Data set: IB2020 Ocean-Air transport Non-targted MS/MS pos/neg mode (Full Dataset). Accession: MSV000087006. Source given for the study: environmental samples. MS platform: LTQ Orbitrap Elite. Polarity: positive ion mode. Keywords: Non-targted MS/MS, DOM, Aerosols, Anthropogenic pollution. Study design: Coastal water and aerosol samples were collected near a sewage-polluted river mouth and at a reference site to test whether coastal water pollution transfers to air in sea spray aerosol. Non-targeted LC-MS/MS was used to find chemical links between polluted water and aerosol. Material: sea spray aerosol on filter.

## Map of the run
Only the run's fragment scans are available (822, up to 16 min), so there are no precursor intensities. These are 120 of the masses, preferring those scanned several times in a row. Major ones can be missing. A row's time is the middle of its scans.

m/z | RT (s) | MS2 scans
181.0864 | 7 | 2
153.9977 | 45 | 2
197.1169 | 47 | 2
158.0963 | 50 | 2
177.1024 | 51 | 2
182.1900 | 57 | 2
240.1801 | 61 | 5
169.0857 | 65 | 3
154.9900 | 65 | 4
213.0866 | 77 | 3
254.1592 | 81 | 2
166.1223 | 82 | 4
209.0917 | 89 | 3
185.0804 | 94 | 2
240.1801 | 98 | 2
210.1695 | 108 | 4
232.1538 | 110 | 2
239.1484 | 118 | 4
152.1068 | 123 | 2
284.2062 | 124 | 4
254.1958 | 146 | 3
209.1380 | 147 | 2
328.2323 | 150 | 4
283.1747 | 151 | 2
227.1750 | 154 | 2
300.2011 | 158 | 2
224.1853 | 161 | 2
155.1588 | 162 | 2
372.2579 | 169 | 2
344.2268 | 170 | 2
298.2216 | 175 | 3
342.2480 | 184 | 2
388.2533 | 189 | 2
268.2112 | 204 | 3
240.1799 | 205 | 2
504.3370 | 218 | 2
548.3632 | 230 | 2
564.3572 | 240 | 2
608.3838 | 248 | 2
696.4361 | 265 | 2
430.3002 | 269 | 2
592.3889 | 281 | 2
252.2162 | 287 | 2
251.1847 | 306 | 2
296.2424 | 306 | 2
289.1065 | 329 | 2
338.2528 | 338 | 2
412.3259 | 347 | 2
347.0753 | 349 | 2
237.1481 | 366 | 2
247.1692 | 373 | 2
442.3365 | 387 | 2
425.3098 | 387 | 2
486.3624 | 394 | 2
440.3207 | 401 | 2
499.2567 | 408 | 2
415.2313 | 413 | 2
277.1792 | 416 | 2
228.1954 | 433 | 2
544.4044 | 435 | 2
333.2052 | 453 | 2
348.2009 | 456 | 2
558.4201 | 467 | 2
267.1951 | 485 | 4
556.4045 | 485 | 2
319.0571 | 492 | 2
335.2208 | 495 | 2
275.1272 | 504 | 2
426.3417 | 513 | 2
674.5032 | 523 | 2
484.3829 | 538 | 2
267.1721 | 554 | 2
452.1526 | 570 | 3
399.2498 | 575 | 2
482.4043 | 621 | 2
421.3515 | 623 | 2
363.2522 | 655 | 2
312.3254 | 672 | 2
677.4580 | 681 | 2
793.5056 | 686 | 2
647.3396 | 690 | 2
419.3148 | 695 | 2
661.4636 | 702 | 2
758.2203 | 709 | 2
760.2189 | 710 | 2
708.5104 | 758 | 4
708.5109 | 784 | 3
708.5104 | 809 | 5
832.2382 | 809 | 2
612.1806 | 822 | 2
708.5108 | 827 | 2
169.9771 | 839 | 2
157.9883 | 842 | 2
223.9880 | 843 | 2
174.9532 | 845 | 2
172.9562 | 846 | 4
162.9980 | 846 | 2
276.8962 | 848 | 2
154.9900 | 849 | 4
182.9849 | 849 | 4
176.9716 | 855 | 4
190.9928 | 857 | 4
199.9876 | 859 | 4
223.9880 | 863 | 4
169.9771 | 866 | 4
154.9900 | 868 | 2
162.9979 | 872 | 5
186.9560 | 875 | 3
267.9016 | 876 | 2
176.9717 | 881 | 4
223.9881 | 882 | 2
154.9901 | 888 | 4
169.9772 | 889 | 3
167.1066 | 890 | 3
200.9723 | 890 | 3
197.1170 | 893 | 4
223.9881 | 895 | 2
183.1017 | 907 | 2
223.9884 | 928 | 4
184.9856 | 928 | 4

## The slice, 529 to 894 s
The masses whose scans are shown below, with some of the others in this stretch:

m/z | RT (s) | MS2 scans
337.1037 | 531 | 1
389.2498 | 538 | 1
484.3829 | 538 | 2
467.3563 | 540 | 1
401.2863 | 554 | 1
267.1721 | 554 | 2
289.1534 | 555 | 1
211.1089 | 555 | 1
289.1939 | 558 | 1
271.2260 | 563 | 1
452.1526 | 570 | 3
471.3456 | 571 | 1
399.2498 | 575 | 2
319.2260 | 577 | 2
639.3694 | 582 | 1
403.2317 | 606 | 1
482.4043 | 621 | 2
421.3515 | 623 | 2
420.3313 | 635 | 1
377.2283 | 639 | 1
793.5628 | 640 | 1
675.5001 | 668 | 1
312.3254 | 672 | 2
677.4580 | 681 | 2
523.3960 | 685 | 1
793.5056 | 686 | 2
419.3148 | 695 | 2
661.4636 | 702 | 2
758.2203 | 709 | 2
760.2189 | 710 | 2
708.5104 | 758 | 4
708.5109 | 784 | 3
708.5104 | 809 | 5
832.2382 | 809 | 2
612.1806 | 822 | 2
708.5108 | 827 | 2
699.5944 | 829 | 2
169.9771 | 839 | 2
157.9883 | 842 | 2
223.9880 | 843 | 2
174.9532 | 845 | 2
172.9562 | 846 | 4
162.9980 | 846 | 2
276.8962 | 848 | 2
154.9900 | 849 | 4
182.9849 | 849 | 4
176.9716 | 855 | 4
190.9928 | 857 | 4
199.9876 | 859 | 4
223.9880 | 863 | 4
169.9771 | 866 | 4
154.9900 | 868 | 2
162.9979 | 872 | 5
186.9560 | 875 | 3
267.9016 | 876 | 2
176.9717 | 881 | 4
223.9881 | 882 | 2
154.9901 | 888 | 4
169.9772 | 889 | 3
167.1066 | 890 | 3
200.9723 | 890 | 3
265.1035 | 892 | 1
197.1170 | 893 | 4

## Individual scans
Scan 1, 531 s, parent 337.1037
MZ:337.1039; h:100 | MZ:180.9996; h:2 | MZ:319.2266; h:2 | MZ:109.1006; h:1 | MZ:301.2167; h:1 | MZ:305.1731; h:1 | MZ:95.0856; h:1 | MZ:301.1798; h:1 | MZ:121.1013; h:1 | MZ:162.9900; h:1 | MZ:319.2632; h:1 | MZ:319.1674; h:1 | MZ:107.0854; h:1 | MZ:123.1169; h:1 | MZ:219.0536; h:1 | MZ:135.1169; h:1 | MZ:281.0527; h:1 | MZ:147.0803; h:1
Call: Tentative composition C18H18NaO5+.

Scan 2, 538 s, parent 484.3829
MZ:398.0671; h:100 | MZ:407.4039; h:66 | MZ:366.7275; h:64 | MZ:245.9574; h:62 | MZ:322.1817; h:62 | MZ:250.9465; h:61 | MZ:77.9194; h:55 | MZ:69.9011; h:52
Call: Ion formula C24H54NO8+; adduct and structure open. A better scan would help confirm this.

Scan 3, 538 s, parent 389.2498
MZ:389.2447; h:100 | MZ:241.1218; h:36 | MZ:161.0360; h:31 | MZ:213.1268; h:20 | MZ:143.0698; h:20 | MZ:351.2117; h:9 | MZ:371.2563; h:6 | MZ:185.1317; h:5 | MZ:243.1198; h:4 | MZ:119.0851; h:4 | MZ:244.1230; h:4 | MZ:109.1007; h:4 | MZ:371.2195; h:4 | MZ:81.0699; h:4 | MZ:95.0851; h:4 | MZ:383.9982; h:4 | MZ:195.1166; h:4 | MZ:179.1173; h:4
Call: Small ions: 143.0698 C7H11O3+, 119.0851 C9H11+, 109.1007 C8H13+, 95.0851 C7H11+, 81.0699 C6H9+. Formula: undetermined. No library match.

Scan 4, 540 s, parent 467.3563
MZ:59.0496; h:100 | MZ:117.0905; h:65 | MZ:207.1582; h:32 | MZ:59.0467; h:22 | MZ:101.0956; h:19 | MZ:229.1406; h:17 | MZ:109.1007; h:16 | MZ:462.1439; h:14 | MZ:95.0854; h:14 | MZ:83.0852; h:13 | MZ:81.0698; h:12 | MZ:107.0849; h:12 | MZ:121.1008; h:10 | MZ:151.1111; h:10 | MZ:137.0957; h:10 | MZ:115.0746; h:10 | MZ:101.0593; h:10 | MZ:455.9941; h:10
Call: Tentative composition C24H51O8+. This ion alone may not settle the call. Estimated probability 0.80.
Peaks:
- 59.0496 C3H7O+
- 81.0698 C6H9+
- 83.0852 C6H11+
- 95.0854 C7H11+
- 101.0593 C5H9O2+
- 101.0956 C6H13O+
- 107.0849 C8H11+
- 109.1007 C8H13+
- 115.0746 C6H11O2+
- 117.0905 C6H13O2+
- 121.1008 C9H13+
- 137.0957 C9H13O+
- 151.1111 C10H15O+
- 207.1582 C10H23O4+

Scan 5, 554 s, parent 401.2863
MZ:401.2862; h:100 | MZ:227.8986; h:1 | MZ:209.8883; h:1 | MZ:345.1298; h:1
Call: Ion formula C20H42NaO6+; adduct and structure open. This ion alone may not settle the call.

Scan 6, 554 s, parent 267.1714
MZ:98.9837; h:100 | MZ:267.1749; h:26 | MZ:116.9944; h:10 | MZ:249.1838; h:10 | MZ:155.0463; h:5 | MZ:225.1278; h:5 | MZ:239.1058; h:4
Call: Likely Tributyl phosphate, CCCCOP(=O)(OCCCC)OCCCC (C12H27O4P, [M+H]+). Estimated probability 0.81. Likely class: Organic phosphoric acids and derivatives.
Peaks:
- 98.9837 H4O4P+
- 155.0463 C4H12O4P+
Candidates for C12H27O4P [M+H]+, with the chance of each:
- Tributyl phosphate, CCCCOP(=O)(OCCCC)OCCCC 81%
- other 19%

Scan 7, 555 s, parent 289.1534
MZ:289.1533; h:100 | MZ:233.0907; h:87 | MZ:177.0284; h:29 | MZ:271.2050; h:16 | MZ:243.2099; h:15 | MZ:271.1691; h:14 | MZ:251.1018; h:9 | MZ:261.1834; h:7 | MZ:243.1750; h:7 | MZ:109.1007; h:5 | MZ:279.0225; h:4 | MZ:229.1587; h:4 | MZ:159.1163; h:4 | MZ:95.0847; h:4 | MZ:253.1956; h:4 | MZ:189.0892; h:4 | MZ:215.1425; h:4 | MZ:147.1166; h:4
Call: Elutes with scan 6, and together they fit one molecule, C12H27O4P, as [M+H]+ there and [M+Na]+ here. Likely Tributyl phosphate, CCCCOP(=O)(OCCCC)OCCCC or a close isomer (C12H27O4P, [M+Na]+). Estimated probability 0.75.
Peaks:
- 95.0847 C7H11+
- 109.1007 C8H13+
- 147.1166 C11H15+
- 177.0284 C4H11NaO4P+
- 233.0907 C8H19NaO4P+
- 289.1533 precursor
Candidates for C12H27O4P [M+Na]+, with the chance of each:
- Tributyl phosphate, CCCCOP(=O)(OCCCC)OCCCC 48%
- Triisobutyl phosphate, CC(C)COP(=O)(OCC(C)C)OCC(C)C 12%
- other 40%

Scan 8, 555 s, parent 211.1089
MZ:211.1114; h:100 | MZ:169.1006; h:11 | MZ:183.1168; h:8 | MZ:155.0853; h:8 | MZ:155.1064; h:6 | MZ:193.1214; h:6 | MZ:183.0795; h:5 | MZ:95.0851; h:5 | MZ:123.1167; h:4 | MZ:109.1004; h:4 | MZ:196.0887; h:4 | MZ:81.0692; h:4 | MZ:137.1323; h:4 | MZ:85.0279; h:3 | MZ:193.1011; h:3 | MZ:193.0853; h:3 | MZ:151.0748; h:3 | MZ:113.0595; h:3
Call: Small ions: 169.1006 C13H13+, 155.1064 C9H15O2+, 155.0853 C12H11+, 151.0748 C9H11O2+, 123.1167 C9H15+, 113.0595 C6H9O2+, 109.1004 C8H13+, 95.0851 C7H11+, 85.0279 C4H5O2+, 81.0692 C6H9+. Formula: undetermined. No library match.

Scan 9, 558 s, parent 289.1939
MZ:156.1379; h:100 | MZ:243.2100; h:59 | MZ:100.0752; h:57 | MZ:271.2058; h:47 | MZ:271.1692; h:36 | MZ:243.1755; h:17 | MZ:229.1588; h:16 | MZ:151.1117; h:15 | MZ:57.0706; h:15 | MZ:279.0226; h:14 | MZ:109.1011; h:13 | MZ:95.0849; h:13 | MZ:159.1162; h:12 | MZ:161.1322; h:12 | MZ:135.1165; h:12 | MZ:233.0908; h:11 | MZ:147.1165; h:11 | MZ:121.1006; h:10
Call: Small ions: 161.1322 C12H17+, 159.1162 C12H15+, 156.1379 C9H18NO+, 147.1165 C11H15+, 135.1165 C10H15+, 121.1006 C9H13+, 109.1011 C8H13+, 100.0752 C5H10NO+, 95.0849 C7H11+. Formula: undetermined. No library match.

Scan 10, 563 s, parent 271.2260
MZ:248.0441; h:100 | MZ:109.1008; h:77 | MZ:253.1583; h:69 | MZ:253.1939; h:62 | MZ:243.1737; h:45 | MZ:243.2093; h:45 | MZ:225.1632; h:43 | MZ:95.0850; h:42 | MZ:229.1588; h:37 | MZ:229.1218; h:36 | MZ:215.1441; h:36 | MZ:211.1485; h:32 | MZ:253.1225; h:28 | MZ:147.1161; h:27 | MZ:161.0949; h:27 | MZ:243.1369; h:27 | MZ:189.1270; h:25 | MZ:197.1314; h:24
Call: Tentative composition C16H31O3+. A better scan would help confirm this.

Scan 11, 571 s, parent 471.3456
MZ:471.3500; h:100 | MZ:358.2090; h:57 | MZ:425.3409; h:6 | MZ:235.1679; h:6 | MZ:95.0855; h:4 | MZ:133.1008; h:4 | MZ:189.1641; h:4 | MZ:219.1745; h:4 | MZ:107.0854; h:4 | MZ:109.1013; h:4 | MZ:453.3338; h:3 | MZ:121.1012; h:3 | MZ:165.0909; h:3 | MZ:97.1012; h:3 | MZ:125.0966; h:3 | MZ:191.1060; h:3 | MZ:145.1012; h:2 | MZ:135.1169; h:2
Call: Neutral losses: CH2O2 to 425.3409. Small ions: 165.0909 C10H13O2+, 133.1008 C10H13+, 121.1012 C9H13+, 107.0854 C8H11+, 95.0855 C7H11+. Formula: undetermined. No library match.

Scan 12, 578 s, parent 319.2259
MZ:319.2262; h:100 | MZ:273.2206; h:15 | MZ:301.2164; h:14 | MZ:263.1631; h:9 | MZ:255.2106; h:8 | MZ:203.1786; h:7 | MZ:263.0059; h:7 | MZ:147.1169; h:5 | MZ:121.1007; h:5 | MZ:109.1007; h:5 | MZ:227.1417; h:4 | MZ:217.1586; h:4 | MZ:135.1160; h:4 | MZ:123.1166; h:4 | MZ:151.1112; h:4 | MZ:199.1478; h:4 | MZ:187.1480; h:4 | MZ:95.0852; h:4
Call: Ion C20H31O3+, likely [M+H]+ of C20H30O3; structure open. Estimated probability 0.86.
Peaks:
- 95.0852 C7H11+
- 109.1007 C8H13+
- 121.1007 C9H13+
- 123.1166 C9H15+
- 135.1160 C10H15+
- 147.1169 C11H15+
- 151.1112 C10H15O+
- 187.1480 C14H19+
- 199.1478 C15H19+
- 203.1786 C15H23+
- 217.1586 C15H21O+
- 255.2106 C19H27+
- 263.1631 C16H23O3+
- 273.2206 C19H29O+
- 319.2262 precursor
Candidates for C20H30O3 [M+H]+, with the chance of each:
- Steviol, C=C1CC23CCC4C(C)(C(=O)O)CCCC4(C)C2CCC1(O)C3 48%
- Isosteviol, CC12CCC3C(CCC4C(C)(C(=O)O)CCCC34C)(CC1=O)C2 22%
- other 30%

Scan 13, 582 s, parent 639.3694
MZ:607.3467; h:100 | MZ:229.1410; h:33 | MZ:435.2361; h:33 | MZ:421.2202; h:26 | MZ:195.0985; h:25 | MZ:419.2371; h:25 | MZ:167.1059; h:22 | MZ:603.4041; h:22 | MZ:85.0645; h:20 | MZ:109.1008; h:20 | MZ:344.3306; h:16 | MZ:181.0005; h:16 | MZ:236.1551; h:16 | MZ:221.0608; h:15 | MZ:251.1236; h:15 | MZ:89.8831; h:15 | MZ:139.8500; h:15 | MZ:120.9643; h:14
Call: Ion formula C32H56NaO11+; adduct and structure open. A better scan would help confirm this.

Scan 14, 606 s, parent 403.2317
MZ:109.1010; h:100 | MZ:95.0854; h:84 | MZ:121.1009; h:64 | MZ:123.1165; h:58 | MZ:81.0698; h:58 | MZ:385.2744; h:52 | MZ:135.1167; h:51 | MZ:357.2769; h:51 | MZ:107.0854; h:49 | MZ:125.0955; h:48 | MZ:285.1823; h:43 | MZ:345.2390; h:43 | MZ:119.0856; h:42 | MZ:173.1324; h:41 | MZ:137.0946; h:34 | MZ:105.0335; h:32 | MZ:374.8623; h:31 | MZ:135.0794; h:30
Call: Tentative composition C20H35O8+. Estimated probability 0.55.
Peaks:
- 81.0698 C6H9+
- 95.0854 C7H11+
- 105.0335 C7H5O+
- 107.0854 C8H11+
- 109.1010 C8H13+
- 119.0856 C9H11+
- 121.1009 C9H13+
- 123.1165 C9H15+
- 125.0955 C8H13O+
- 135.0794 C9H11O+
- 135.1167 C10H15+
- 173.1324 C13H17+

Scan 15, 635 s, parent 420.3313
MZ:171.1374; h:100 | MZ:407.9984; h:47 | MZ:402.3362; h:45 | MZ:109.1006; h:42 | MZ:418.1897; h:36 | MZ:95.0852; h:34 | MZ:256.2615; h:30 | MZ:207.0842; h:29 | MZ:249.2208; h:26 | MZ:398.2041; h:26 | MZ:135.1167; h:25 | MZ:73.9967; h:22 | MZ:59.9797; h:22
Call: Ion formula C22H46NO6+; adduct and structure open. A better scan would help confirm this.

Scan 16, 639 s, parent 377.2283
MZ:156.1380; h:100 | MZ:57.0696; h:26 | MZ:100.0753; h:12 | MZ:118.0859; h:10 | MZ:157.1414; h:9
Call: Small ions: 156.1380 C9H18NO+, 118.0859 C5H12NO2+, 100.0753 C5H10NO+, 57.0696 C4H9+. Formula candidates: C17H33N2O7+ 0.19; C18H37N2O2S2+ 0.09. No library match.

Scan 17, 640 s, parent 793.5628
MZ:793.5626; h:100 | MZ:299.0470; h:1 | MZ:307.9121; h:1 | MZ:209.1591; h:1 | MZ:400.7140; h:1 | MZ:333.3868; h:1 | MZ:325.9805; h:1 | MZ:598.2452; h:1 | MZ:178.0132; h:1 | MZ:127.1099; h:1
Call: Tentative composition C40H82NaO13+. This ion alone may not settle the call.

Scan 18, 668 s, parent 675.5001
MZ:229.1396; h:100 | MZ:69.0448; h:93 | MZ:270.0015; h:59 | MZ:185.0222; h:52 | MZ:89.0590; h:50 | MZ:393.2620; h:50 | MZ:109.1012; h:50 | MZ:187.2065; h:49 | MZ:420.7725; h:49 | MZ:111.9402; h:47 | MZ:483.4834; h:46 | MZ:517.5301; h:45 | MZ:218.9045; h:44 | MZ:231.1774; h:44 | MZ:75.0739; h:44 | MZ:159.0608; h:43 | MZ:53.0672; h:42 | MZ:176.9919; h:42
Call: Ion formula C35H72NaO10+; adduct and structure open. This ion alone may not settle the call.

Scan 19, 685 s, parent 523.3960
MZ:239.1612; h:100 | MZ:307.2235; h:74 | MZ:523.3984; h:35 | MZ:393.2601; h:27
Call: Tentative composition C29H56NaO6+. Estimated probability 0.66.
Peaks:
- 239.1612 C12H24NaO3+
- 307.2235 C17H32NaO3+
- 393.2601 C21H38NaO5+
- 523.3984 precursor

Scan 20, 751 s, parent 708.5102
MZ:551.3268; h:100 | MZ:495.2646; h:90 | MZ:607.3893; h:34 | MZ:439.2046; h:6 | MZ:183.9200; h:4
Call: Formula candidates: C44H71NO4P+ 0.22. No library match.

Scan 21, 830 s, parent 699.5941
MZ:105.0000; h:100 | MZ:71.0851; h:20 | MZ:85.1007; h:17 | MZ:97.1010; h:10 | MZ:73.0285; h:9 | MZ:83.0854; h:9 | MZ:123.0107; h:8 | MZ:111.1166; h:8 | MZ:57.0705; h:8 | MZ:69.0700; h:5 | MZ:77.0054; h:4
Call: Ion C42H83O5S+, likely [M+H]+ of C42H82O5S; structure open. Estimated probability 0.85.
Peaks:
- 57.0705 C4H9+
- 69.0700 C5H9+
- 71.0851 C5H11+
- 73.0285 C3H5O2+
- 77.0054 C2H5OS+
- 83.0854 C6H11+
- 85.1007 C6H13+
- 97.1010 C7H13+
- 105.0000 C3H5O2S+
- 111.1166 C8H15+
- 123.0107 C3H7O3S+

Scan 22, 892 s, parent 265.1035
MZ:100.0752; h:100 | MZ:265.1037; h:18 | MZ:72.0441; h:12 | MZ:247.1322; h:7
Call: Small ions: 100.0752 C5H10NO+, 72.0441 C3H6NO+. Formula: undetermined. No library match.

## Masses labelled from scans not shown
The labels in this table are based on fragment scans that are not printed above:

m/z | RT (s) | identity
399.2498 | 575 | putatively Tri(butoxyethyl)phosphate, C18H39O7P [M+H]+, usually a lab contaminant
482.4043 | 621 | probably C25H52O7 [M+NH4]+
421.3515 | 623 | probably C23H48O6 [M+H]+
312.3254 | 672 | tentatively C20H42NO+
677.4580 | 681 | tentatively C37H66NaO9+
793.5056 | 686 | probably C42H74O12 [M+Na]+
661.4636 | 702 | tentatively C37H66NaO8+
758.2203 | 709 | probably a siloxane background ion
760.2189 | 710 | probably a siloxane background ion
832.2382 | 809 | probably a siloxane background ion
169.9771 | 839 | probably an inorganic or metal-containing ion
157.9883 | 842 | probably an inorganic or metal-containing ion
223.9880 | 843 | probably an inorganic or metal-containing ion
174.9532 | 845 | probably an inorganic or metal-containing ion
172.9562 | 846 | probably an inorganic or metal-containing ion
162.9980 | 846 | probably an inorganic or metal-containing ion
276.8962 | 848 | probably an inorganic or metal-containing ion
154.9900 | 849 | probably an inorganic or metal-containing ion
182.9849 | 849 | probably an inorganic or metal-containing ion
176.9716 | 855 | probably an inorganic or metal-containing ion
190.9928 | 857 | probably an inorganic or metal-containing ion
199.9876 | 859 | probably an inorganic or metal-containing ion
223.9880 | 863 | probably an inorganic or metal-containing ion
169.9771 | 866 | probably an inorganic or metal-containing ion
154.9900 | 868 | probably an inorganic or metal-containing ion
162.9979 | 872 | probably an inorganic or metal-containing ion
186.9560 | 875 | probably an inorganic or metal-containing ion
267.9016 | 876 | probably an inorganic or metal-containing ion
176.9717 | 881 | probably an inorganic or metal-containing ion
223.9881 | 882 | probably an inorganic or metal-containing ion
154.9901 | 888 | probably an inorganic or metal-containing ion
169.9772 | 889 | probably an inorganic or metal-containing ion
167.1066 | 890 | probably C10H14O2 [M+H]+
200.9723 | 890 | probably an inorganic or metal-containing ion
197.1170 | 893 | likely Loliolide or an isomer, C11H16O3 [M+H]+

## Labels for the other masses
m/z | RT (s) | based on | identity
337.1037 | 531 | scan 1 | tentatively C18H18NaO5+
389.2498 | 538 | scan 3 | unlabelled
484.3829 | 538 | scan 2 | probably C24H54NO8+
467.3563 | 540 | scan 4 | tentatively C24H51O8+
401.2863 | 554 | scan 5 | probably C20H42NaO6+
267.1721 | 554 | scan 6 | likely Tributyl phosphate, C12H27O4P [M+H]+, usually a lab contaminant
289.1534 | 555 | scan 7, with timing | probably [M+Na]+ of the molecule that gives 267.1721 (likely Tributyl phosphate), usually a lab contaminant
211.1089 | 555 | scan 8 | unlabelled
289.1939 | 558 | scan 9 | unlabelled
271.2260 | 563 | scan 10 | tentatively C16H31O3+
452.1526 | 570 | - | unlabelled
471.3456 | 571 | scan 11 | unlabelled
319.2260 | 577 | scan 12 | probably C20H30O3 [M+H]+
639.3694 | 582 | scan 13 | probably C32H56NaO11+
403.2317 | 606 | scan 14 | tentatively C20H35O8+
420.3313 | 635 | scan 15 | probably C22H46NO6+
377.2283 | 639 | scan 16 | unlabelled
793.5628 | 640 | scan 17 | tentatively C40H82NaO13+
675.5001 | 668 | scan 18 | probably C35H72NaO10+
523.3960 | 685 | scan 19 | tentatively C29H56NaO6+
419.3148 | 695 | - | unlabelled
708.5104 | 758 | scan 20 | unlabelled
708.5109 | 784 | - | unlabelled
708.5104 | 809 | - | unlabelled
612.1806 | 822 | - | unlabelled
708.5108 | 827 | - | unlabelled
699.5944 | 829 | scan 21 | probably C42H82O5S [M+H]+
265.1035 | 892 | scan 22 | unlabelled

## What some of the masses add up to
- At 554 s, 2 masses probably come from one molecule, likely Tributyl phosphate (C12H27O4P), usually a lab contaminant: 267.1721 [M+H]+ and 289.1534 [M+Na]+.